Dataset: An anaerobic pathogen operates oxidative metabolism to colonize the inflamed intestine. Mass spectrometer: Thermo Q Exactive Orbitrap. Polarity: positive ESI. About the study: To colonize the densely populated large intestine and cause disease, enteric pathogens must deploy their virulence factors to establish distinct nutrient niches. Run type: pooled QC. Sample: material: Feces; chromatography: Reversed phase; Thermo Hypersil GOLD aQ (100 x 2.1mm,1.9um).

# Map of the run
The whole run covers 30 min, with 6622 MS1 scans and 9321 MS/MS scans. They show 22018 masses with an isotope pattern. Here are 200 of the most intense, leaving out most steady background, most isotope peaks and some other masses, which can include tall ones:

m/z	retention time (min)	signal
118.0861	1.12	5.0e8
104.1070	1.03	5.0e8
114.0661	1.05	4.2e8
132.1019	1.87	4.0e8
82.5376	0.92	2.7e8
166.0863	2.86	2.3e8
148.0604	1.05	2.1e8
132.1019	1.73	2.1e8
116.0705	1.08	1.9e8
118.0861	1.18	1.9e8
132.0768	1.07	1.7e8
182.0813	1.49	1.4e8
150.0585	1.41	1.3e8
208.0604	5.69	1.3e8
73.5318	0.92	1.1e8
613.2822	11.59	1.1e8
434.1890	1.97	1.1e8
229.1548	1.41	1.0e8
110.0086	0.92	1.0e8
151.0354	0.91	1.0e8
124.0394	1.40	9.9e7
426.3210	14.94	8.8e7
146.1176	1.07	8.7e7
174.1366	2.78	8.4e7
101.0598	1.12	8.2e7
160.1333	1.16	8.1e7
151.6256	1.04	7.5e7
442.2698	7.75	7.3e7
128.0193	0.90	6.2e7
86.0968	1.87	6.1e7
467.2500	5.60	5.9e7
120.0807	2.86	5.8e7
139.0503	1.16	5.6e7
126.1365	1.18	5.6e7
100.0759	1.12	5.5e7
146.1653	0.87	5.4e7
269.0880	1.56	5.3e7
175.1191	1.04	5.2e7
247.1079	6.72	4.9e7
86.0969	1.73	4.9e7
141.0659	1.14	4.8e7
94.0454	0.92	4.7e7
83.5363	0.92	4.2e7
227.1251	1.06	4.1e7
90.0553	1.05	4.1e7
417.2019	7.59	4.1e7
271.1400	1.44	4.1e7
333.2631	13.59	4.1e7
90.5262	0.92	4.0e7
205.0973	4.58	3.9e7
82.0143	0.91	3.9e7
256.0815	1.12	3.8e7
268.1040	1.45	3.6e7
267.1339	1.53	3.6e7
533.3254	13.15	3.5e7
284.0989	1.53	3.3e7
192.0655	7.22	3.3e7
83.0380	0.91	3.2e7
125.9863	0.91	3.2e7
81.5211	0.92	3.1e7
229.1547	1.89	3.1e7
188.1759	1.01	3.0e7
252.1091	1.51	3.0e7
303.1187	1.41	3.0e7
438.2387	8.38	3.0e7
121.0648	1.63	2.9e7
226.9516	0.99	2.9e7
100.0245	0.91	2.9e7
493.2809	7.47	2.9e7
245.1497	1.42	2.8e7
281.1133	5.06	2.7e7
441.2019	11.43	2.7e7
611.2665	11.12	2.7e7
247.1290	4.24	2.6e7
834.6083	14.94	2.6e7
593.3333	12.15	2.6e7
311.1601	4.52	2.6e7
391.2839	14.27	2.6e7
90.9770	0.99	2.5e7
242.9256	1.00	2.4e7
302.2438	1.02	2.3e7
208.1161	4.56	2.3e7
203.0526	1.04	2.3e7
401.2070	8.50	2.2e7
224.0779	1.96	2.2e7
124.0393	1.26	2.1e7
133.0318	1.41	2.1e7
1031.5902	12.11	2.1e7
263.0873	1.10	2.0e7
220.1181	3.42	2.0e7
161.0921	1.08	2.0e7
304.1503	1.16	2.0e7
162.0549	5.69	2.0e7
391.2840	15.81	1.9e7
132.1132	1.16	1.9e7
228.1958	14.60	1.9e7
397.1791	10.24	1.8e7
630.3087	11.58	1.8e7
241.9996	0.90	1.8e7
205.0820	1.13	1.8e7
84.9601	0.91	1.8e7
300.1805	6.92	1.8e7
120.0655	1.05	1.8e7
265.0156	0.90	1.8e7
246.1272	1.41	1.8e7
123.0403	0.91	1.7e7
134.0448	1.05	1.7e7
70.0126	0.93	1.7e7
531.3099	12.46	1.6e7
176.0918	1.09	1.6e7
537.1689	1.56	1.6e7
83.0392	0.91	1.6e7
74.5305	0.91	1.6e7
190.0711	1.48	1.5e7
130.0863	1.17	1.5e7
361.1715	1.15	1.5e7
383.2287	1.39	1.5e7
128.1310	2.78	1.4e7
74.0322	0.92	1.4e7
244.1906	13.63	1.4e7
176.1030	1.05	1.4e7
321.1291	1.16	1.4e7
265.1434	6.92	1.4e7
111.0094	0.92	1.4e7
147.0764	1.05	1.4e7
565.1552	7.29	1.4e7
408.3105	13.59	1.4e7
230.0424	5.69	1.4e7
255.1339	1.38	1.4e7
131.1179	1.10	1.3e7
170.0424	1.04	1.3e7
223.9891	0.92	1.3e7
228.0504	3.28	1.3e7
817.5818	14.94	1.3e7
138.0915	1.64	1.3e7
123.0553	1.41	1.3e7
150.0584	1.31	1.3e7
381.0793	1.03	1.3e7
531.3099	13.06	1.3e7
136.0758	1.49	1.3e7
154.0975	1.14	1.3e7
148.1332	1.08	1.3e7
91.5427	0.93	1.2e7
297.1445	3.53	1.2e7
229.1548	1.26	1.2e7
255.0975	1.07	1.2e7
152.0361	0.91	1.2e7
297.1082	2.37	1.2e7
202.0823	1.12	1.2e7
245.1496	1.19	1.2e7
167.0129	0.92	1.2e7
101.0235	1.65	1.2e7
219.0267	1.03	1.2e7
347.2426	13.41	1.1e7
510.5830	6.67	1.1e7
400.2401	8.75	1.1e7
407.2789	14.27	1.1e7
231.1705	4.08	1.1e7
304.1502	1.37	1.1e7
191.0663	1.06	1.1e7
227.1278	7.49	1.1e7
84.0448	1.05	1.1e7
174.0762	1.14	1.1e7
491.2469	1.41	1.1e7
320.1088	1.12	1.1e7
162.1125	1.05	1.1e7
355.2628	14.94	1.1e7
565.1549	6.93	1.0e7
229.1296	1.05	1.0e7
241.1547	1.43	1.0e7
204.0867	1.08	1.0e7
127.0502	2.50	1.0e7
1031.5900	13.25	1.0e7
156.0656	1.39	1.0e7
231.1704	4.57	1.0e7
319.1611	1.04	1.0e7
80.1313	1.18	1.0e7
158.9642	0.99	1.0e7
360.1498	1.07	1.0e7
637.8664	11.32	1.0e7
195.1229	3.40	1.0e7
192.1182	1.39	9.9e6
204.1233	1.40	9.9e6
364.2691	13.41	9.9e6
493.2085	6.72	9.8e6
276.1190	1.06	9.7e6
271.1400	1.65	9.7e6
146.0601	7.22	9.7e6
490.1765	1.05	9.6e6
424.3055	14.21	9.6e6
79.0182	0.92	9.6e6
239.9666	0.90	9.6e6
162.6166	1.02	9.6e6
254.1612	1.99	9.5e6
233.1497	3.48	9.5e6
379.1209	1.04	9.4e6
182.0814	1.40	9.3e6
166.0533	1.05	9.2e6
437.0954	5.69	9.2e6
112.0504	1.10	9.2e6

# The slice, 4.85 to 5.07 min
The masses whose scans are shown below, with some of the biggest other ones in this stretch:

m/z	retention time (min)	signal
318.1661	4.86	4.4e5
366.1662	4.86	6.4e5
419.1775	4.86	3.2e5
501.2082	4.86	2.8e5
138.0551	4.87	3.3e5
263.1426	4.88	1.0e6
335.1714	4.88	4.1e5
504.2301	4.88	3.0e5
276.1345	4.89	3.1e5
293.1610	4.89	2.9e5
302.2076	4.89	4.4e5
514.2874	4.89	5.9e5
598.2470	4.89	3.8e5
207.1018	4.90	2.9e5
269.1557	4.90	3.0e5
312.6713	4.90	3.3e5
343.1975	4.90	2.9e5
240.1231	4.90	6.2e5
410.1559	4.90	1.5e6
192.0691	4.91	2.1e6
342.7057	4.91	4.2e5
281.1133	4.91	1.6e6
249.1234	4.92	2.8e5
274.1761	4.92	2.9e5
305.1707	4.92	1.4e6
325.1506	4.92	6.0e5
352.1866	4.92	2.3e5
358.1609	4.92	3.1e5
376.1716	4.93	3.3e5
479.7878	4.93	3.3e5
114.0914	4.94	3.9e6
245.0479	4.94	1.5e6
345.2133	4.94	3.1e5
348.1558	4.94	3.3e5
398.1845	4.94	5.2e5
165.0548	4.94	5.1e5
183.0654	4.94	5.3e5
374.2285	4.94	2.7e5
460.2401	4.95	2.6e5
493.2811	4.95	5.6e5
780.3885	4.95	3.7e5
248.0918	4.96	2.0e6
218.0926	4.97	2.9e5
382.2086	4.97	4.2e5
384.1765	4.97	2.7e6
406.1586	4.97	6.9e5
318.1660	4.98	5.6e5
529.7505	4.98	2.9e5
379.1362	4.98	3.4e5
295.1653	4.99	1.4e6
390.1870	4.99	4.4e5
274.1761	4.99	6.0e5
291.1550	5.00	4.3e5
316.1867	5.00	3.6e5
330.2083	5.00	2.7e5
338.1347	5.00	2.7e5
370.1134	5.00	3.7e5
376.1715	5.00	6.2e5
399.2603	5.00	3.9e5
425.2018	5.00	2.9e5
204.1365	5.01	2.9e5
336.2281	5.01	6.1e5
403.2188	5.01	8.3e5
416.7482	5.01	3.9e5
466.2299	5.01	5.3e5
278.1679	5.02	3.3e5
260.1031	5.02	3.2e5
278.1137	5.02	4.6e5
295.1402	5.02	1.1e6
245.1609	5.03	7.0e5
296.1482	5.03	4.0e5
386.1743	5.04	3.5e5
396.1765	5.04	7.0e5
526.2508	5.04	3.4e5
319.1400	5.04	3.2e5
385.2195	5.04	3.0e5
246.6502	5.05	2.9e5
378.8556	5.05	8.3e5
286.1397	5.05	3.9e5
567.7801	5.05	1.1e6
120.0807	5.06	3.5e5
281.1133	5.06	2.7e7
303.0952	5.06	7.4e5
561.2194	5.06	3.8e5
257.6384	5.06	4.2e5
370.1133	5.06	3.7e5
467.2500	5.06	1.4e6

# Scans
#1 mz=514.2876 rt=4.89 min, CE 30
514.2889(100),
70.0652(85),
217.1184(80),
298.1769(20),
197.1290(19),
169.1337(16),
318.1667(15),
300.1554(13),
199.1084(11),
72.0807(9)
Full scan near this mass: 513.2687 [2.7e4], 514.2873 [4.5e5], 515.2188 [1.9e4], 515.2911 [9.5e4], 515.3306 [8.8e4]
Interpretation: Ion C23H40N5O8+, likely [M+H]+ of C23H39N5O8; structure open. Confidence 0.97.
Peaks: 70.0652: C4H8N+; 72.0807: C4H10N+; 169.1337: C9H17N2O+; 197.1290: C10H17N2O2+; 199.1084: C9H15N2O3+; 217.1184: C9H17N2O4+; 298.1769: C14H24N3O4+; 300.1554: C13H22N3O5+; 318.1667: C13H24N3O6+ (loss of C10H16N2O2); 514.2889: precursor
Chance of each structure for C23H39N5O8 [M+H]+: 0.19 CC(C)C(N)C(=O)N1CCCC1C(=O)NC(C(=O)N1CCCC1C(=O)NC(C(=O)O)C(C)O)C(C)O (in silico); 0.81 not listed

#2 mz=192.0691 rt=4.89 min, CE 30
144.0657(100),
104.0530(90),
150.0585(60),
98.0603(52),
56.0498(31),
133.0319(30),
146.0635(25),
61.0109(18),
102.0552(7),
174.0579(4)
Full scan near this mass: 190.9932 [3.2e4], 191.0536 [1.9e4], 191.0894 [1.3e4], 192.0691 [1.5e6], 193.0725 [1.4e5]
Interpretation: Neutral formula C7H13NO3S ([M+H]+); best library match N-acetyl-dl-methionine, SMILES CSCCC(N=C(C)O)C(=O)O. The spectrum does not separate it from CCCC(=O)NC(CS)C(=O)O.
Peaks: 56.0498: C3H6N+ (loss of C4H8O3S); 61.0109: C2H5S+ (loss of C5H9NO3); 98.0603: C5H8NO+ (loss of C2H6O2S); 102.0552: C4H8NO2+ (loss of C3H6OS); 104.0530: C4H10NS+ (loss of C3H4O3); 133.0319: C5H9O2S+ (loss of C2H5NO); 144.0657: C6H10NO3+ (loss of CH4S); 146.0635: C6H12NOS+ (loss of CH2O2); 150.0585: C5H12NO2S+ (loss of C2H2O)

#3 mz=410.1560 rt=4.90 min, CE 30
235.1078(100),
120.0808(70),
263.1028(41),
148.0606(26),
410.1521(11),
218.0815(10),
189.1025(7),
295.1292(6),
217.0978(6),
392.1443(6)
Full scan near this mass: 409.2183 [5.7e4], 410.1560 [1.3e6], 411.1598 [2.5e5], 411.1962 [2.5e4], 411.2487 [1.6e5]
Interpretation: Likely Asp-Phe-Glu, NC(CC(=O)O)C(=O)NC(Cc1ccccc1)C(=O)NC(CCC(=O)O)C(=O)O or a close isomer (C18H23N3O8, [M+H]+). Confidence 0.72.
Peaks: 120.0808: C8H10N+; 148.0606: C5H10NO4+; 189.1025: C11H13N2O+; 217.0978: C12H13N2O2+ (loss of C6H11NO6); 218.0815: C12H12NO3+ (loss of C6H12N2O5); 235.1078: C12H15N2O3+ (loss of C6H9NO5); 263.1028: C13H15N2O4+ (loss of C5H9NO4); 295.1292: C14H19N2O5+ (loss of C4H5NO3); 392.1443: C18H22N3O7+ (loss of H2O); 410.1521: precursor

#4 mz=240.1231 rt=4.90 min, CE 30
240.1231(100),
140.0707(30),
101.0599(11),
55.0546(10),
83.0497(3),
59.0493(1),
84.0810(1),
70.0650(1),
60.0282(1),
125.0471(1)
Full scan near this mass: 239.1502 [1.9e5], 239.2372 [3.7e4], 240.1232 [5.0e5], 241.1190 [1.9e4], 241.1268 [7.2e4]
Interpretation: Composition C12H18NO4+; not identified further. Confidence 0.99.
Peaks: 55.0546: C4H7+ (loss of C8H11NO4); 59.0493: C3H7O+ (loss of C9H11NO3); 83.0497: C5H7O+ (loss of C7H11NO3); 101.0599: C5H9O2+ (loss of C7H9NO2); 140.0707: C7H10NO2+ (loss of C5H8O2); 240.1231: precursor

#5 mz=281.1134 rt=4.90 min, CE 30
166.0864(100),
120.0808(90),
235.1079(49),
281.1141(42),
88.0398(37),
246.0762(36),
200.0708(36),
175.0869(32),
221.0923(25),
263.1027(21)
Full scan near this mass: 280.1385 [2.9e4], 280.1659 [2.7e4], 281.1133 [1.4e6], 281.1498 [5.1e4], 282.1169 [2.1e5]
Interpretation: Asp-Phe, C13H16N2O5, [M+H]+, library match (level 2). SMILES NC(CC(=O)O)C(=O)NC(Cc1ccccc1)C(=O)O No standard was run, so an isomer is possible. Belongs to Carboxylic acids and derivatives.
Peaks: 88.0398: C3H6NO2+ (loss of C10H11NO3); 120.0808: C8H10N+ phenylalanine immonium; 166.0864: C9H12NO2+ from *NC(Cc1ccccc1)C(=O)O; 175.0869: C10H11N2O+ (loss of C3H6O4); 200.0708: C12H10NO2+; 221.0923: C11H13N2O3+ from *C(N)C(=O)NC(Cc1ccccc1)C(=O)O; 235.1079: C12H15N2O3+ (loss of CH2O2); 246.0762: C13H12NO4+ (loss of H2O + NH3); 263.1027: C13H15N2O4+ (loss of H2O); 281.1141: precursor

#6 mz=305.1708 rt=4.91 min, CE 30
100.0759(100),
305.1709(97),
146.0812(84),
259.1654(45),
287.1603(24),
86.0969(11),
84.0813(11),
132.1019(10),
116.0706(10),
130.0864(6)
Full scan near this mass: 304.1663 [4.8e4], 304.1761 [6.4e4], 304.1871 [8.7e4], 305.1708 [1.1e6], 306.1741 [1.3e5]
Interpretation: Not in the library, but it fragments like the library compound (CC(NC(C(=O)O)C(C)O)C(=O)O) offset by +113.0841 = +C6H11NO. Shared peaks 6, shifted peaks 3. Ion C13H25N2O6+, neutral C13H24N2O6. The link is tentative.
Peaks: 84.0813: C5H10N+; 100.0759: C5H10NO+; 146.0812: C6H12NO3+ (loss of C7H13NO3); 259.1654: C12H23N2O4+ (loss of CH2O2); 287.1603: C13H23N2O5+ (loss of H2O); 305.1709: precursor

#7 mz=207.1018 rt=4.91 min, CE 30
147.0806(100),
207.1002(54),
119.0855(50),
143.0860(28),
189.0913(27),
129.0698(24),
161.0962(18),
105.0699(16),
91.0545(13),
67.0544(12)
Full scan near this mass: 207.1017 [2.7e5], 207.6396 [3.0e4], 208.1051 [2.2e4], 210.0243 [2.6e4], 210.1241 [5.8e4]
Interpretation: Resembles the [M+H]+ spectrum of 2-Methyl-3-methoxy-4-phenylbutyric acid (COC(Cc1ccccc1)C(C)C(=O)O, m/z 209.1172); the precursor differs by -H2. 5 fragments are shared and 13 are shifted. Likely C12H14O3, observed as [M+H]+. The scaffold is a hypothesis.
Peaks: 67.0544: C5H7+ (loss of C7H8O3); 91.0545: C7H7+ (loss of C5H8O3); 105.0699: C8H9+ (loss of C4H6O3); 119.0855: C9H11+ (loss of C3H4O3); 129.0698: C10H9+ (loss of C2H6O3); 143.0860: C11H11+ (loss of CH2O2 + H2O); 147.0806: C10H11O+ (loss of C2H4O2); 161.0962: C11H13O+ (loss of CH2O2); 189.0913: C12H13O2+ (loss of H2O); 207.1002: precursor

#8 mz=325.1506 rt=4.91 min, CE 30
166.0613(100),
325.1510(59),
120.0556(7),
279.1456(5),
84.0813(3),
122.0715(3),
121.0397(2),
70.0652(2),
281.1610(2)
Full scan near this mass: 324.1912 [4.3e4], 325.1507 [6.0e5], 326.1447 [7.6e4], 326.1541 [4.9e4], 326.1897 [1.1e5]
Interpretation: Formula C14H20N4O5 ([M+H]+), rings plus double bonds: 7. No structure assigned.
Peaks: 120.0556: C6H6N3+; 166.0613: C7H8N3O2+ (loss of C7H13NO3); 279.1456: C13H19N4O3+ (loss of CH2O2); 325.1510: precursor

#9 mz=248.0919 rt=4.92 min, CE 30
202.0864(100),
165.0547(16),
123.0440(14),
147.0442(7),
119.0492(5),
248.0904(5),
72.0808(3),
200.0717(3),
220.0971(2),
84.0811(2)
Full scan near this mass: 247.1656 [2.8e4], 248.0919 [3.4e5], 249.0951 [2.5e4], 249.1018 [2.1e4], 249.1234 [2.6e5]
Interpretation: Ion C13H14NO4+, likely [M+H]+ of C13H13NO4; structure open. Confidence 0.92.
Peaks: 119.0492: C8H7O+ (loss of C5H7NO3); 123.0440: C7H7O2+ (loss of C6H7NO2); 147.0442: C9H7O2+ (loss of C4H7NO2); 165.0547: C9H9O3+ (loss of C4H5NO); 202.0864: C12H12NO2+ (loss of CH2O2); 248.0904: precursor

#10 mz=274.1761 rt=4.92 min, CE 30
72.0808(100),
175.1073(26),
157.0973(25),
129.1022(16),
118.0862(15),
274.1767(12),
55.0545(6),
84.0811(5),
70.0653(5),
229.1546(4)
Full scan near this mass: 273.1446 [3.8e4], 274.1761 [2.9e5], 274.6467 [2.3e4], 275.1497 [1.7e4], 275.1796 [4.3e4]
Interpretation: Ion C12H24N3O4+, likely [M+H]+ of C12H23N3O4; structure open. Confidence 0.99.
Peaks: 55.0545: C4H7+; 70.0653: C4H8N+; 72.0808: C4H10N+; 84.0811: C5H10N+ (loss of C7H14N2O4); 118.0862: C5H12NO2+ (loss of C7H12N2O2); 129.1022: C6H13N2O+ (loss of C6H11NO3); 157.0973: C7H13N2O2+ (loss of C5H11NO2); 175.1073: C7H15N2O3+ (loss of C5H9NO); 229.1546: C11H21N2O3+ (loss of CH3NO); 274.1767: precursor
Chance of each structure for C12H23N3O4 [M+H]+: 0.50 Val-Gly-Val, CC(C)C(N)C(=O)NCC(=O)NC(C(=O)O)C(C)C; 0.50 not listed

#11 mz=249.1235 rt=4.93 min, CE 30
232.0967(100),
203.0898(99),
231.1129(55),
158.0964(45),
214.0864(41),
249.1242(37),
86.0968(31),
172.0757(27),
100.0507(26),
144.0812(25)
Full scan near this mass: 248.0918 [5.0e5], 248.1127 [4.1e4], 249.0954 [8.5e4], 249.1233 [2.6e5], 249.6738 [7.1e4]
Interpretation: Tentative composition C13H17N2O3+. Confidence 0.63.
Peaks: 86.0968: C5H12N+ (loss of C8H5NO3); 144.0812: C10H10N+ (loss of C3H7NO3); 158.0964: C11H12N+ (loss of C2H5NO3); 172.0757: C11H10NO+ (loss of C2H7NO2); 214.0864: C13H12NO2+ (loss of H2O + NH3); 231.1129: C13H15N2O2+ (loss of H2O); 232.0967: C13H14NO3+ (loss of NH3); 249.1242: precursor

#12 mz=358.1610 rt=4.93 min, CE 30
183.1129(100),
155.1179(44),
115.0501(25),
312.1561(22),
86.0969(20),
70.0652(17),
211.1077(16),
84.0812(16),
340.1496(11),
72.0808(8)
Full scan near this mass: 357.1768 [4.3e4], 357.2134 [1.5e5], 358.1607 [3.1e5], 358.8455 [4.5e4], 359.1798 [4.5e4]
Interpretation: Composition C15H24N3O7+; not identified further. Confidence 0.99.
Peaks: 70.0652: C4H8N+; 72.0808: C4H10N+; 84.0812: C5H10N+; 86.0969: C5H12N+; 115.0501: C4H7N2O2+; 155.1179: C8H15N2O+; 183.1129: C9H15N2O2+ (loss of C6H9NO5); 211.1077: C10H15N2O3+ (loss of C5H9NO4); 312.1561: C14H22N3O5+ (loss of CH2O2); 340.1496: C15H22N3O6+ (loss of H2O)

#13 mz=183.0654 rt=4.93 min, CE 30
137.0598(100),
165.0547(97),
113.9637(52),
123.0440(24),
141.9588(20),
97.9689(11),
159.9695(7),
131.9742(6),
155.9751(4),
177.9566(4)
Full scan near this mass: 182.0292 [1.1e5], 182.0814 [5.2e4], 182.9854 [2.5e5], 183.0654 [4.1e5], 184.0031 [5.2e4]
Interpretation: Ion C9H11O4+, likely [M+H]+ of C9H10O4; structure open. A better scan would help confirm this. Confidence 0.90.
Peaks: 123.0440: C7H7O2+ (loss of C2H4O2); 137.0598: C8H9O2+ (loss of CH2O2); 165.0547: C9H9O3+ (loss of H2O)
Chance of each structure for C9H10O4 [M+H]+: 0.26 3,5-Dihydroxyphenylpropionoic acid, O=C(O)CCc1cc(O)cc(O)c1; 0.04 Dictyofuran A, Cc1cc2c(o1)CC(O)C(O)C2=O; 0.70 not listed

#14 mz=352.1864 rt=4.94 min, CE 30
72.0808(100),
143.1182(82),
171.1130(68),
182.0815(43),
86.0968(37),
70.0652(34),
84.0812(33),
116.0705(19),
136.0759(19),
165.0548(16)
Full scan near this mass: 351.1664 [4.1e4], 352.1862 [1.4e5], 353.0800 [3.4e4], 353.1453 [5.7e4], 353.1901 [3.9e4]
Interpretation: Ion C17H26N3O5+, likely [M+H]+ of C17H25N3O5; structure open. Confidence 0.94.
Peaks: 70.0652: C4H8N+; 72.0808: C4H10N+; 84.0812: C5H10N+; 86.0968: C5H12N+; 116.0705: C5H10NO2+; 136.0759: C8H10NO+; 143.1182: C7H15N2O+; 165.0548: C9H9O3+ (loss of C8H17N3O2); 171.1130: C8H15N2O2+ (loss of C9H11NO3); 182.0815: C9H12NO3+ (loss of C8H14N2O2)
Chance of each structure for C17H25N3O5 [M+H]+: 0.51 Ala-Val-Tyr, CC(N)C(=O)NC(C(=O)NC(Cc1ccc(O)cc1)C(=O)O)C(C)C; 0.10 Val-Ala-Tyr, CC(NC(=O)C(N)C(C)C)C(=O)NC(Cc1ccc(O)cc1)C(=O)O; 0.08 Gly-Leu-Tyr, CC(C)CC(NC(=O)CN)C(=O)NC(Cc1ccc(O)cc1)C(=O)O; 0.31 not listed

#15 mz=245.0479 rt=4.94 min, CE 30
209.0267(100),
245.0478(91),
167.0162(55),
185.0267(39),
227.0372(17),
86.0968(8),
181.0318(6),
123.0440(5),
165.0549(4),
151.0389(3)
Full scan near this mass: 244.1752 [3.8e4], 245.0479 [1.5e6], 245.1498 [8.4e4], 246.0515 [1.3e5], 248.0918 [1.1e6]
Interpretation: Tentative composition C10H13O5S+. Confidence 0.66.
Peaks: 123.0440: C7H7O2+ (loss of C3H6O3S); 167.0162: C8H7O2S+ (loss of C2H6O3); 181.0318: C9H9O2S+ (loss of CH2O2 + H2O); 185.0267: C8H9O3S+ (loss of C2H4O2); 209.0267: C10H9O3S+ (loss of 2 H2O); 227.0372: C10H11O4S+ (loss of H2O); 245.0478: precursor

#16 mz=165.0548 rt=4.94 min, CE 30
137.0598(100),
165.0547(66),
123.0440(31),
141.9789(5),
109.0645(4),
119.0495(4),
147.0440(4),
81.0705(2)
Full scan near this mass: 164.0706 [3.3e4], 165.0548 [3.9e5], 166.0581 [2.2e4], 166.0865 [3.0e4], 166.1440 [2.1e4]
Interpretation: Elutes with scan 9, which has this ion among its fragments, so it may be a piece broken off in the ion source. Without that clue: Composition C9H9O3+; not identified further. Confidence 1.00.
Peaks: 109.0645: C7H9O+ (loss of C2O2); 119.0495: C8H7O+ (loss of CH2O2); 123.0440: C7H7O2+ (loss of C2H2O); 137.0598: C8H9O2+ (loss of CO); 147.0440: C9H7O2+ (loss of H2O); 165.0547: precursor

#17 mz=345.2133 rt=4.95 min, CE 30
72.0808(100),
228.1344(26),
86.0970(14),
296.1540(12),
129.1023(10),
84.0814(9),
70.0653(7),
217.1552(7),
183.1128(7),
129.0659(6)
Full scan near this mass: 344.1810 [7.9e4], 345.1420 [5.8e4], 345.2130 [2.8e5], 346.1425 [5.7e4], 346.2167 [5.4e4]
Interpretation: Ion C15H29N4O5+, likely [M+H]+ of C15H28N4O5; structure open. Confidence 0.99.
Peaks: 70.0653: C4H8N+; 72.0808: C4H10N+; 84.0814: C5H10N+; 86.0970: C5H12N+; 129.0659: C5H9N2O2+; 129.1023: C6H13N2O+; 183.1128: C9H15N2O2+ (loss of C6H14N2O3); 217.1552: C10H21N2O3+ (loss of C5H8N2O2); 228.1344: C10H18N3O3+ (loss of C5H11NO2)

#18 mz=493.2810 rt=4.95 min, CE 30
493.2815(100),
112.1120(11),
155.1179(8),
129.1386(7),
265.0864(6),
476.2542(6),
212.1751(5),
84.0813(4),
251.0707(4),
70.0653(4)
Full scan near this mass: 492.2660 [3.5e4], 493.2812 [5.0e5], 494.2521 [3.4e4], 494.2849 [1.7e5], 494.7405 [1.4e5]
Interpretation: [M+H]+ of C28H36N4O4; a weak lead is O=C1C2c3cc(ccc3OC2c2ccc(O)cc2)C2CC(O)=NCCCN1CCCCNCCCN2 or something close to it. Confidence 0.52. Class: 2-arylbenzofuran flavonoids.
Peaks: 70.0653: C4H8N+; 84.0813: C5H10N+; 112.1120: C7H14N+; 129.1386: C7H17N2+; 155.1179: C8H15N2O+; 212.1751: C11H22N3O+; 251.0707: C16H11O3+; 265.0864: C17H13O3+; 476.2542: C28H34N3O4+ (loss of NH3); 493.2815: precursor
Chance of each structure for C28H36N4O4 [M+H]+: 0.42 O=C1C2c3cc(ccc3OC2c2ccc(O)cc2)C2CC(O)=NCCCN1CCCCNCCCN2; 0.13 O=C1CC2NCCCNCCCCN(CCCN1)C(=O)C1c3c(cccc32)OC1c1ccc(O)cc1; 0.06 O=C1CC2NCCCNCCCCN(CCCN1)C(=O)C=Cc1ccc(O)c(c1)Oc1ccc2cc1; 0.39 not listed

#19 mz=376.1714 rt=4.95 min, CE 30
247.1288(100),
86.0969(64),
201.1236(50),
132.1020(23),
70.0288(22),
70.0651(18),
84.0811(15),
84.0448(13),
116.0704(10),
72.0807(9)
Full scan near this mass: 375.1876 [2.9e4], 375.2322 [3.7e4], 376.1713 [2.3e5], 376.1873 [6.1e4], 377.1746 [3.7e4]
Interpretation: Ion C15H26N3O8+, likely [M+H]+ of C15H25N3O8; structure open. Confidence 0.94.
Peaks: 70.0288: C3H4NO+; 70.0651: C4H8N+; 72.0807: C4H10N+; 84.0448: C4H6NO+; 84.0811: C5H10N+; 86.0969: C5H12N+; 116.0704: C5H10NO2+; 132.1020: C6H14NO2+; 201.1236: C9H17N2O3+ (loss of C6H9NO5); 247.1288: C10H19N2O5+ (loss of C5H7NO3)

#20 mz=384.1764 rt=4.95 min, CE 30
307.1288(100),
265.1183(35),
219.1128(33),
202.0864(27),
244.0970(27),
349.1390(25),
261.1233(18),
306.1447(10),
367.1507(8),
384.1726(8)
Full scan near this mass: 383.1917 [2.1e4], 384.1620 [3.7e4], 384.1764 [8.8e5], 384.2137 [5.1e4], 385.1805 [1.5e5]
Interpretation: Composition C17H26N3O7+; not identified further. Confidence 0.94. Class: Carboxylic acids and derivatives.
Peaks: 202.0864: C12H12NO2+ (loss of C5H14N2O5); 219.1128: C12H15N2O2+ (loss of C5H11NO5); 244.0970: C14H14NO3+; 261.1233: C14H17N2O3+ (loss of C3H9NO4); 265.1183: C13H17N2O4+ (loss of C4H9NO3); 306.1447: C15H20N3O4+ (loss of C2H6O3); 307.1288: C15H19N2O5+ (loss of C2H7NO2); 349.1390: C17H21N2O6+ (loss of H2O + NH3); 367.1507: C17H23N2O7+ (loss of NH3); 384.1726: precursor

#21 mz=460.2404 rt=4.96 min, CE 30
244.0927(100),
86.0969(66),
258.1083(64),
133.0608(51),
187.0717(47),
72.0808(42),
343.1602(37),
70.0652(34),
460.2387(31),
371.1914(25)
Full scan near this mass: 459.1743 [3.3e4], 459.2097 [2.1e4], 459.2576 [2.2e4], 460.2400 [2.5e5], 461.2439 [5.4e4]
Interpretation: Tentative composition C19H34N5O8+. Another ion of the same compound would help confirm this. Confidence 0.67.
Peaks: 70.0652: C4H8N+; 72.0808: C4H10N+; 86.0969: C5H12N+; 133.0608: C4H9N2O3+; 187.0717: C7H11N2O4+; 244.0927: C9H14N3O5+; 258.1083: C10H16N3O5+; 460.2387: precursor

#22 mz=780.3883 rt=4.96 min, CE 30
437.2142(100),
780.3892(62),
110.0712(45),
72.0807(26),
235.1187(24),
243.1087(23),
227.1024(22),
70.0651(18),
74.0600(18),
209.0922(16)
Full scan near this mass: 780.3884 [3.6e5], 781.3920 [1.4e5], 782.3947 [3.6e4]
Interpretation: Tentative composition C34H54N9O12+. Confidence 0.69.
Peaks: 70.0651: C4H8N+; 72.0807: C4H10N+; 74.0600: C3H8NO+; 110.0712: C5H8N3+; 209.0922: C10H13N2O3+; 227.1024: C10H15N2O4+; 243.1087: C9H15N4O4+; 780.3892: precursor
Chance of each structure for C34H53N9O12 [M+H]+: 0.16 CC(=O)NC(C(=O)NC(C(=O)NC(C(=O)N1CCCC1C(=O)N1CCCC1C(=O)NC(Cc1cnc[nH]1)C(=O)NC(CO)C(=O)O)C(C)C)C(C)O)C(C)O (in silico); 0.84 not listed

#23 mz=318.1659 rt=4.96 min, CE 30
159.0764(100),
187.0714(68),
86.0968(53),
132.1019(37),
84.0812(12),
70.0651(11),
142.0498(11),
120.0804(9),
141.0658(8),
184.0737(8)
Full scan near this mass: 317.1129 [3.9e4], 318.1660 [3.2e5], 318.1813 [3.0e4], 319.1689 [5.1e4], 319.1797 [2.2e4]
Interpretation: Ion C13H24N3O6+, likely [M+H]+ of C13H23N3O6; structure open. Confidence 0.96. Class: Polypeptides.
Peaks: 70.0651: C4H8N+; 84.0812: C5H10N+; 86.0968: C5H12N+; 120.0804: C8H10N+ (loss of C5H14N2O6); 132.1019: C6H14NO2+ (loss of C7H10N2O4); 141.0658: C6H9N2O2+ (loss of C7H15NO4); 142.0498: C6H8NO3+ (loss of C7H16N2O3); 159.0764: C6H11N2O3+ (loss of C7H13NO3); 187.0714: C7H11N2O4+ (loss of C6H13NO2)
Chance of each structure for C13H23N3O6 [M+H]+: 0.18 Asp-Ala-Leu, CC(C)CC(NC(=O)C(C)NC(=O)C(N)CC(=O)O)C(=O)O; 0.11 Asp-Ala-Ile, CCC(C)C(NC(=O)C(C)NC(=O)C(N)CC(=O)O)C(=O)O; 0.71 not listed

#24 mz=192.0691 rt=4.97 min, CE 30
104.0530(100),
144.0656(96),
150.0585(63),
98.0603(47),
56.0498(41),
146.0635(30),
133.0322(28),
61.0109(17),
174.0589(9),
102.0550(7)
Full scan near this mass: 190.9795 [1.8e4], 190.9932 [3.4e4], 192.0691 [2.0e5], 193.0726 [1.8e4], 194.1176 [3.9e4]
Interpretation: Putatively N-acetyl-dl-methionine (C7H13NO3S, [M+H]+): CSCCC(N=C(C)O)C(=O)O Could also be CCCC(=O)NC(CS)C(=O)O.
Peaks: 56.0498: C3H6N+ (loss of C4H8O3S); 61.0109: C2H5S+ (loss of C5H9NO3); 98.0603: C5H8NO+ (loss of C2H6O2S); 102.0550: C4H8NO2+ (loss of C3H6OS); 104.0530: C4H10NS+ (loss of C3H4O3); 133.0322: C5H9O2S+ (loss of C2H5NO); 144.0656: C6H10NO3+ (loss of CH4S); 146.0635: C6H12NOS+ (loss of CH2O2); 150.0585: C5H12NO2S+ (loss of C2H2O); 174.0589: C7H12NO2S+ (loss of H2O)

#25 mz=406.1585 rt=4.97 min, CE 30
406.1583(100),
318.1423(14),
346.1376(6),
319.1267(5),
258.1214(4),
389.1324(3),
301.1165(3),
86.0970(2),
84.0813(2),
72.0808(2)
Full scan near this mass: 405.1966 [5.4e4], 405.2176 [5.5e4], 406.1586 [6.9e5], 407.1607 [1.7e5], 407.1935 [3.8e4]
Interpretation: Composition C17H25N3NaO7+; not identified further. Another ion of the same compound would help confirm this. Confidence 0.92.
Peaks: 72.0808: C4H10N+; 84.0813: C5H10N+; 86.0970: C5H12N+; 258.1214: C12H17N3NaO2+ (loss of C5H8O5); 301.1165: C14H18N2NaO4+ (loss of C3H7NO3); 318.1423: C14H21N3NaO4+ (loss of C3H4O3); 319.1267: C14H20N2NaO5+ (loss of C3H5NO2); 346.1376: C15H21N3NaO5+ (loss of C2H4O2); 389.1324: C17H22N2NaO7+ (loss of NH3); 406.1583: precursor

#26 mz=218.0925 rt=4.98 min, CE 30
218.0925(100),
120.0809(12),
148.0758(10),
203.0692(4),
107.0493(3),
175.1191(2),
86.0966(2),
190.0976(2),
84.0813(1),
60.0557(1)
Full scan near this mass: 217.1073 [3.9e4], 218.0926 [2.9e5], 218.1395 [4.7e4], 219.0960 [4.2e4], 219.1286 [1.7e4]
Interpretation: Ion C11H12N3O2+, likely [M+H]+ of C11H11N3O2; structure open. Confidence 0.97. Class: Carboxylic acids and derivatives.
Peaks: 107.0493: C7H7O+ (loss of C4H5N3O); 120.0809: C8H10N+ (loss of C3H2N2O2); 148.0758: C9H10NO+ (loss of C2H2N2O); 190.0976: C10H12N3O+ (loss of CO); 203.0692: C10H9N3O2+•; 218.0925: precursor
Chance of each structure for C11H11N3O2 [M+H]+: 0.13 CN1C(=N)NC(=O)C1=Cc1ccc(O)cc1; 0.87 not listed

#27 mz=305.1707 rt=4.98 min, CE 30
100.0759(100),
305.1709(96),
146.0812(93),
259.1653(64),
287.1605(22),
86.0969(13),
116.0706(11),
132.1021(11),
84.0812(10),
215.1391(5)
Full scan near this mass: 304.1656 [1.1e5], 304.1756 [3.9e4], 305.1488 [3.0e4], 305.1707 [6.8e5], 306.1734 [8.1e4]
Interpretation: Ion C13H25N2O6+, likely [M+H]+ of C13H24N2O6; structure open. Confidence 0.99.
Peaks: 84.0812: C5H10N+; 86.0969: C5H12N+; 100.0759: C5H10NO+; 116.0706: C5H10NO2+ (loss of C8H15NO4); 132.1021: C6H14NO2+ (loss of C7H11NO4); 146.0812: C6H12NO3+ (loss of C7H13NO3); 215.1391: C10H19N2O3+ (loss of C3H6O3); 259.1653: C12H23N2O4+ (loss of CH2O2); 287.1605: C13H23N2O5+ (loss of H2O); 305.1709: precursor
Chance of each structure for C13H24N2O6 [M+H]+: 0.05 CCC(C)C(NC(=O)C(NC(C)C(=O)O)C(C)O)C(=O)O (in silico); 0.05 CCC(C)C(NC(=O)C(C)NC(C(=O)O)C(C)O)C(=O)O (in silico); 0.90 not listed

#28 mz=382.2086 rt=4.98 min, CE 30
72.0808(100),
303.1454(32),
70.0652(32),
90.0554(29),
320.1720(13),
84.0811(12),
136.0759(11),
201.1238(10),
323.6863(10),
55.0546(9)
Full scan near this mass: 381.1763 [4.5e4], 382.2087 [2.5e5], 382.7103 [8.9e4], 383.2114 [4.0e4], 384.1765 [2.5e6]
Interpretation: Composition C17H28N5O5+; not identified further. Another ion of the same compound would help confirm this. Confidence 0.90.
Peaks: 55.0546: C4H7+; 70.0652: C4H8N+; 72.0808: C4H10N+; 84.0811: C5H10N+; 90.0554: C3H8NO2+; 136.0759: C8H10NO+; 201.1238: C9H17N2O3+ (loss of C8H11N3O2); 303.1454: C15H19N4O3+; 320.1720: C15H22N5O3+ (loss of C2H6O2)

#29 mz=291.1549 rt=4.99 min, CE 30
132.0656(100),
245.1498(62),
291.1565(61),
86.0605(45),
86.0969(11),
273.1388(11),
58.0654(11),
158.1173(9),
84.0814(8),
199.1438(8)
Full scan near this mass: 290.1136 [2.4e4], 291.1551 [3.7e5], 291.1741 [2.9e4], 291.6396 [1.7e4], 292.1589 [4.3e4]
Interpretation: Ion C12H23N2O6+, likely [M+H]+ of C12H22N2O6; structure open. Confidence 0.99. Class: Carboxylic acids and derivatives.
Peaks: 58.0654: C3H8N+; 84.0814: C5H10N+; 86.0605: C4H8NO+; 86.0969: C5H12N+; 132.0656: C5H10NO3+ (loss of C7H13NO3); 158.1173: C8H16NO2+ (loss of C4H7NO4); 199.1438: C10H19N2O2+ (loss of C2H4O4); 245.1498: C11H21N2O4+ (loss of CH2O2); 291.1565: precursor

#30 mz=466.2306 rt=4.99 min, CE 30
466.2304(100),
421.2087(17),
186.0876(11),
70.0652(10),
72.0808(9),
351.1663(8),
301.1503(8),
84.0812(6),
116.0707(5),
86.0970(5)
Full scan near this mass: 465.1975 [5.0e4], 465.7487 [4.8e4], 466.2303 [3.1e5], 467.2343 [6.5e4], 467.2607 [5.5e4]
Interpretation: Mass differences fit CH3NO to 421.2087. Small ions: 116.0707 C5H10NO2+, 86.0970 C5H12N+, 84.0812 C5H10N+, 72.0808 C4H10N+, 70.0652 C4H8N+. Commonly read as 86.0970 (leucine or isoleucine immonium), 84.0812 (lysine or pipecolate immonium), 70.0652 (proline immonium), though other structures fit.

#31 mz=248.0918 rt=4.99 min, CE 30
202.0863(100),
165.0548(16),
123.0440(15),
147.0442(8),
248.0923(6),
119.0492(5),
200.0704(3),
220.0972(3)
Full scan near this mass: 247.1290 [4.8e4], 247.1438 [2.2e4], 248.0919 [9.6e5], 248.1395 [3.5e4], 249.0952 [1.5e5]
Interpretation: Ion C13H14NO4+, likely [M+H]+ of C13H13NO4; structure open. Confidence 0.92. Class: Carboxylic acids and derivatives.
Peaks: 119.0492: C8H7O+ (loss of C5H7NO3); 123.0440: C7H7O2+ (loss of C6H7NO2); 147.0442: C9H7O2+ (loss of C4H7NO2); 165.0548: C9H9O3+ (loss of C4H5NO); 202.0863: C12H12NO2+ (loss of CH2O2); 248.0923: precursor

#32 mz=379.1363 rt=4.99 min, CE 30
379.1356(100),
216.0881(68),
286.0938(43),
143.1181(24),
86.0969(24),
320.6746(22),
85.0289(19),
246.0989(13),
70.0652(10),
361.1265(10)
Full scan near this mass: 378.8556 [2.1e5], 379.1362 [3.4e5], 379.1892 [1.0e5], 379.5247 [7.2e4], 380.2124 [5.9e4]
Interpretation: Ion C15H19N6O6+, likely [M+H]+ of C15H18N6O6; structure open. A better scan would help confirm this. Confidence 0.85. The spectrum may be mixed.
Peaks: 70.0652: C4H8N+; 85.0289: C4H5O2+; 86.0969: C5H12N+; 143.1181: C7H15N2O+; 216.0881: C10H10N5O+ (loss of C5H9NO5); 246.0989: C11H12N5O2+ (loss of C4H7NO4); 286.0938: C13H12N5O3+ (loss of C2H7NO3); 361.1265: C15H17N6O5+ (loss of H2O); 379.1356: precursor
Chance of each structure for C15H18N6O6 [M+H]+: 0.18 COC(=O)NC(C(=O)O)C(O)Cc1c(C)nc2n(C)c3nc[nH]c3c(=O)n12 (in silico); 0.82 not listed

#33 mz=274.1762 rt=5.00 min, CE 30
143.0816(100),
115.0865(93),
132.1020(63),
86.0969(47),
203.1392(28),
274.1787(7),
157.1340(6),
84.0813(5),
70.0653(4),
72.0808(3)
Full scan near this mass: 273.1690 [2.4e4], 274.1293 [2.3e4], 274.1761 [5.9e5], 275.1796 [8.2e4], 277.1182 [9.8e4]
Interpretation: Ion C12H24N3O4+, likely [M+H]+ of C12H23N3O4; structure open. Confidence 1.00.
Peaks: 70.0653: C4H8N+; 84.0813: C5H10N+ (loss of C7H14N2O4); 86.0969: C5H12N+ (loss of C7H12N2O4); 115.0865: C5H11N2O+ (loss of C7H13NO3); 132.1020: C6H14NO2+ (loss of C6H10N2O2); 143.0816: C6H11N2O2+ (loss of C6H13NO2); 157.1340: C8H17N2O+ (loss of C4H7NO3); 203.1392: C9H19N2O3+ (loss of C3H5NO); 274.1787: precursor
Chance of each structure for C12H23N3O4 [M+H]+: 0.19 Ala-Ala-Leu, CC(C)CC(NC(=O)C(C)NC(=O)C(C)N)C(=O)O; 0.14 Ala-Ala-Ile, CCC(C)C(NC(=O)C(C)NC(=O)C(C)N)C(=O)O; 0.67 not listed

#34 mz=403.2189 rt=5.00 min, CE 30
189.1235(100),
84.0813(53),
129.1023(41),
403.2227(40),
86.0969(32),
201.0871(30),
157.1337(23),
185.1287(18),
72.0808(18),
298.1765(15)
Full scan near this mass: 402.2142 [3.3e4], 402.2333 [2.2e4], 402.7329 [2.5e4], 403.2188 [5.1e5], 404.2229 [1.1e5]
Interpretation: Ion C17H31N4O7+, likely [M+H]+ of C17H30N4O7; structure open. Confidence 0.99. Class: Carboxylic acids and derivatives.
Peaks: 72.0808: C4H10N+; 84.0813: C5H10N+; 86.0969: C5H12N+; 129.1023: C6H13N2O+; 157.1337: C8H17N2O+; 185.1287: C9H17N2O2+; 189.1235: C8H17N2O3+; 201.0871: C8H13N2O4+; 298.1765: C14H24N3O4+ (loss of C3H7NO3); 403.2227: precursor

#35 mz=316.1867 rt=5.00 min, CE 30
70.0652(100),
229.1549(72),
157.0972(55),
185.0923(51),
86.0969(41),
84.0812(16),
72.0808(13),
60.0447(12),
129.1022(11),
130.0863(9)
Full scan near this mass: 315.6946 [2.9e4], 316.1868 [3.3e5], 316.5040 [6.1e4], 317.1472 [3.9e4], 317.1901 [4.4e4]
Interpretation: Formula candidates: C14H26N3O5+ 0.89. The first would be C14H25N3O5 as [M+H]+. Under C14H26N3O5+: fragment formulas: 229.1549 C11H21N2O3+, 185.0923 C8H13N2O3+, 157.0972 C7H13N2O2+, 130.0863 C6H12NO2+, 129.1022 C6H13N2O+, 86.0969 C5H12N+, 84.0812 C5H10N+, 72.0808 C4H10N+, 70.0652 C4H8N+, 60.0447 C2H6NO+.

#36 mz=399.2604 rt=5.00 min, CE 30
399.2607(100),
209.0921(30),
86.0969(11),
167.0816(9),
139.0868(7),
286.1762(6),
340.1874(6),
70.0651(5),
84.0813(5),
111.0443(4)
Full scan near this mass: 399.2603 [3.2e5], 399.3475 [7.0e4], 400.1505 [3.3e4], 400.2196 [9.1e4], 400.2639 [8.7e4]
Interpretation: Formula candidates: C19H35N4O5+ 0.73. The first would be C19H34N4O5 as [M+H]+. Under C19H35N4O5+: fragment formulas: 340.1874 C16H26N3O5+, 286.1762 C13H24N3O4+, 209.0921 C10H13N2O3+, 167.0816 C8H11N2O2+, 139.0868 C7H11N2O+, 111.0443 C6H7O2+, 86.0969 C5H12N+, 84.0813 C5H10N+, 70.0651 C4H8N+. Mass differences fit C3H9N to 340.1874.

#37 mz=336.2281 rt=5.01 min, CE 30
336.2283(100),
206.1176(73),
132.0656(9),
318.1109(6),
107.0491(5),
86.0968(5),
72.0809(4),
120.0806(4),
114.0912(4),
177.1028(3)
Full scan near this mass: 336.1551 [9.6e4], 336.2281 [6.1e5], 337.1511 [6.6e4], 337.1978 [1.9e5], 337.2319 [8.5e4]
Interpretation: Ion C18H30N3O3+, likely [M+H]+ of C18H29N3O3; structure open. Confidence 0.77.
Peaks: 72.0809: C4H10N+; 86.0968: C5H12N+; 107.0491: C7H7O+; 114.0912: C6H12NO+; 120.0806: C8H10N+; 132.0656: C5H10NO3+; 177.1028: C10H13N2O+ (loss of C8H17NO2); 206.1176: C12H16NO2+ (loss of C6H14N2O); 336.2283: precursor

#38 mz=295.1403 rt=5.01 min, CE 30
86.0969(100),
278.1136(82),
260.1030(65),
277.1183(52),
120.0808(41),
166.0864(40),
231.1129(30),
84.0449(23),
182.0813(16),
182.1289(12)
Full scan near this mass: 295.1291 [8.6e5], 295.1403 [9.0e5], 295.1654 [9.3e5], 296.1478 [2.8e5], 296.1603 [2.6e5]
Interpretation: Tentative composition C13H19N4O4+. Another ion of the same compound would help confirm this. Confidence 0.89. The spectrum may be mixed.
Peaks: 84.0449: C4H6NO+; 86.0969: C5H12N+; 120.0808: C8H10N+ (loss of C5H9N3O4); 166.0864: C9H12NO2+ (loss of C4H7N3O2); 182.0813: C9H12NO3+ (loss of C4H7N3O); 182.1289: C9H16N3O+ (loss of C4H3NO3); 260.1030: C13H14N3O3+ (loss of H2O + NH3); 278.1136: C13H16N3O4+ (loss of NH3)

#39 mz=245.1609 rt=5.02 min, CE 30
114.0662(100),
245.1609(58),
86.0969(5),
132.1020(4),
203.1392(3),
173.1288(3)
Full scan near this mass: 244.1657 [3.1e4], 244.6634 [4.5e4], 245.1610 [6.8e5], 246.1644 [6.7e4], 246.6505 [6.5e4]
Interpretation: Ion C10H21N4O3+, likely [M+H]+ of C10H20N4O3; structure open. Confidence 0.98. Class: Carboxylic acids and derivatives.
Peaks: 86.0969: C5H12N+ (loss of C5H9N3O3); 114.0662: C4H8N3O+ (loss of C6H13NO2); 132.1020: C6H14NO2+ (loss of C4H7N3O); 245.1609: precursor
Chance of each structure for C10H20N4O3 [M+H]+: 0.11 CCC(C)C(NC(=O)CN(C)C(=N)N)C(=O)O; 0.10 CC(C)CC(NC(=O)CN(C)C(=N)N)C(=O)O; 0.79 not listed

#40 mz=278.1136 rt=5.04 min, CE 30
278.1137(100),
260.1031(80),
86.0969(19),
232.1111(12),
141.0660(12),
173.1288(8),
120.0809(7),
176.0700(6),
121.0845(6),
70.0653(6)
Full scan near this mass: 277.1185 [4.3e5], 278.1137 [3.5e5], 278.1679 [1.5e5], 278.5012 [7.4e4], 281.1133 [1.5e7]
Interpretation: Elutes with scan 38, and together they fit one molecule, C13H15N3O4, as [M+NH4]+ there and [M+H]+ here. That would make the ion C13H16N3O4+.
Peaks: 70.0653: C4H8N+; 86.0969: C5H12N+ (loss of C8H4N2O4); 120.0809: C8H10N+ (loss of C5H6N2O4); 141.0660: C6H9N2O2+ (loss of C7H7NO2); 176.0700: C10H10NO2+ (loss of C3H6N2O2); 260.1031: C13H14N3O3+ (loss of H2O); 278.1137: precursor

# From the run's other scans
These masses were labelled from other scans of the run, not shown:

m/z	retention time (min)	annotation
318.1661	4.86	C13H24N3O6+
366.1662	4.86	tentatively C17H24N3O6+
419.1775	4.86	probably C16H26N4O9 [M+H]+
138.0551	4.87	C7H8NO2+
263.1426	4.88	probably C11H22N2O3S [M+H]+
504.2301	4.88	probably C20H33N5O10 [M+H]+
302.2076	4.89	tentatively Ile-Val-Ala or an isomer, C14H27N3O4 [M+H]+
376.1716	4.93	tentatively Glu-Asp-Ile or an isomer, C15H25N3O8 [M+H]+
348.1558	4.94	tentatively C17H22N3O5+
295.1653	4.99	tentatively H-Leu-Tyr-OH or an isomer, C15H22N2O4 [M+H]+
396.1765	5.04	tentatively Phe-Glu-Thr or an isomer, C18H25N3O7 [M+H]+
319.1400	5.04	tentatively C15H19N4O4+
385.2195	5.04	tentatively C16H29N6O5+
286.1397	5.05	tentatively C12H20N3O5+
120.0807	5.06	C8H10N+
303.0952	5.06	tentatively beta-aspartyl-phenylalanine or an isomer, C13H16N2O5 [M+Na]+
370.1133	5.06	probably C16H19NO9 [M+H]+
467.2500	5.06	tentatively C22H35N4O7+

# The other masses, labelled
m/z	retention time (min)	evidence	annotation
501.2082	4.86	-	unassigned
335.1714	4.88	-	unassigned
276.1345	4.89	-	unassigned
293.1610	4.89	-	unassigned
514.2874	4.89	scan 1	probably C23H39N5O8 [M+H]+
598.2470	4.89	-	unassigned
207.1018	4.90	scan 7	probably C12H14O3 [M+H]+
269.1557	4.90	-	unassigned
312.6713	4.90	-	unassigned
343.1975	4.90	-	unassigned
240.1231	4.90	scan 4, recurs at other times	C12H18NO4+ (perhaps background, or a peak's tail)
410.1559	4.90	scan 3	likely Asp-Phe-Glu or an isomer, C18H23N3O8 [M+H]+
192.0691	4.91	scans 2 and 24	putatively N-acetyl-dl-methionine or an isomer, C7H13NO3S [M+H]+
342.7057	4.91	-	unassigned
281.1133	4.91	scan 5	putatively Asp-Phe, C13H16N2O5 [M+H]+
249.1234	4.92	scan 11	tentatively C13H17N2O3+
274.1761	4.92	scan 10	probably C12H23N3O4 [M+H]+
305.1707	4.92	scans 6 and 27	probably C13H24N2O6 [M+H]+
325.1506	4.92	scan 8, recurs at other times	probably C14H20N4O5 [M+H]+ (perhaps background, or a peak's tail)
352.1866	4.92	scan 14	probably C17H25N3O5 [M+H]+
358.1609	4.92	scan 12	C15H24N3O7+
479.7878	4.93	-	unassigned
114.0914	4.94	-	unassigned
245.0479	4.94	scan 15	tentatively C10H13O5S+
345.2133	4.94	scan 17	probably C15H28N4O5 [M+H]+
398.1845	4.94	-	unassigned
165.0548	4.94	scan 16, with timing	probably [M+H-H2O]+ of the molecule that gives 183.0654 (C9H10O4)
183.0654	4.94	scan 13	probably C9H10O4 [M+H]+
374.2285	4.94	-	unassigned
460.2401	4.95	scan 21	tentatively C19H34N5O8+
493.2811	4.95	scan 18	tentatively O=C1C2c3cc(ccc3OC2c2ccc(O)cc2)C2CC(O)=NCCCN1CCCCNCCCN2 or an isomer, C28H36N4O4 [M+H]+
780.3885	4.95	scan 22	tentatively C34H54N9O12+
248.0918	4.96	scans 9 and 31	probably C13H13NO4 [M+H]+
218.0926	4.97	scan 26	probably C11H11N3O2 [M+H]+
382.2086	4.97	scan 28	probably C17H28N5O5+
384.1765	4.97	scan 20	C17H26N3O7+
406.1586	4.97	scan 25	probably C17H25N3NaO7+
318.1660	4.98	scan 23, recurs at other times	probably C13H23N3O6 [M+H]+ (perhaps background, or a peak's tail)
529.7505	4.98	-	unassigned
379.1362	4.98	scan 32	probably C15H18N6O6 [M+H]+ (the spectrum may be mixed)
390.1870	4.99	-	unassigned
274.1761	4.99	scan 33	probably C12H23N3O4 [M+H]+
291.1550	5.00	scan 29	probably C12H22N2O6 [M+H]+
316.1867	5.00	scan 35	unassigned
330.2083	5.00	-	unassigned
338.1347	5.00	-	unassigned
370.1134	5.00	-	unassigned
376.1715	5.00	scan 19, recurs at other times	probably C15H25N3O8 [M+H]+ (perhaps background, or a peak's tail)
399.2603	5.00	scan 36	unassigned
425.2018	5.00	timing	probably [M+Na]+ of the molecule that gives 403.2188 (C17H30N4O7)
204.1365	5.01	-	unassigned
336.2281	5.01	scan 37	probably C18H29N3O3 [M+H]+
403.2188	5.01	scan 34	probably C17H30N4O7 [M+H]+
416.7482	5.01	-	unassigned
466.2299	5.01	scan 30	unassigned
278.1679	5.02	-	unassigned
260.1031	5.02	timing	probably [M+H-H2O]+ of the molecule that gives 278.1137 (C13H15N3O4)
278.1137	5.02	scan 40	probably C13H15N3O4 [M+H]+ (the spectrum may be mixed)
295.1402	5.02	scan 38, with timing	probably [M+NH4]+ of the molecule that gives 278.1137 (C13H15N3O4)
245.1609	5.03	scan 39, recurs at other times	probably C10H20N4O3 [M+H]+ (perhaps background, or a peak's tail)
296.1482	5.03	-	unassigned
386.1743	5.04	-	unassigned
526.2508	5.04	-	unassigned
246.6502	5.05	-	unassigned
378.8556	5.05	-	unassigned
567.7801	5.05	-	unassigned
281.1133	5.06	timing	probably [M+H]+ of the molecule that gives 303.0952 (tentatively beta-aspartyl-phenylalanine or an isomer)
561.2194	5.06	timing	probably [2M+H]+ of the molecule that gives 303.0952 (tentatively beta-aspartyl-phenylalanine or an isomer)
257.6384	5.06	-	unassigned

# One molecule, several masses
- At 4.94 min, 2 masses probably come from one molecule, C9H10O4: 183.0654 [M+H]+ and 165.0548 [M+H-H2O]+.
- At 5.01 min, 2 masses probably come from one molecule, C17H30N4O7: 403.2188 [M+H]+ and 425.2018 [M+Na]+.
- At 5.02 min, 3 masses probably come from one molecule, C13H15N3O4: 278.1137 [M+H]+, 295.1402 [M+NH4]+ and 260.1031 [M+H-H2O]+.
- At 5.06 min, 3 masses probably come from one molecule, tentatively beta-aspartyl-phenylalanine or an isomer (C13H16N2O5): 303.0952 [M+Na]+, 281.1133 [M+H]+ and 561.2194 [2M+H]+.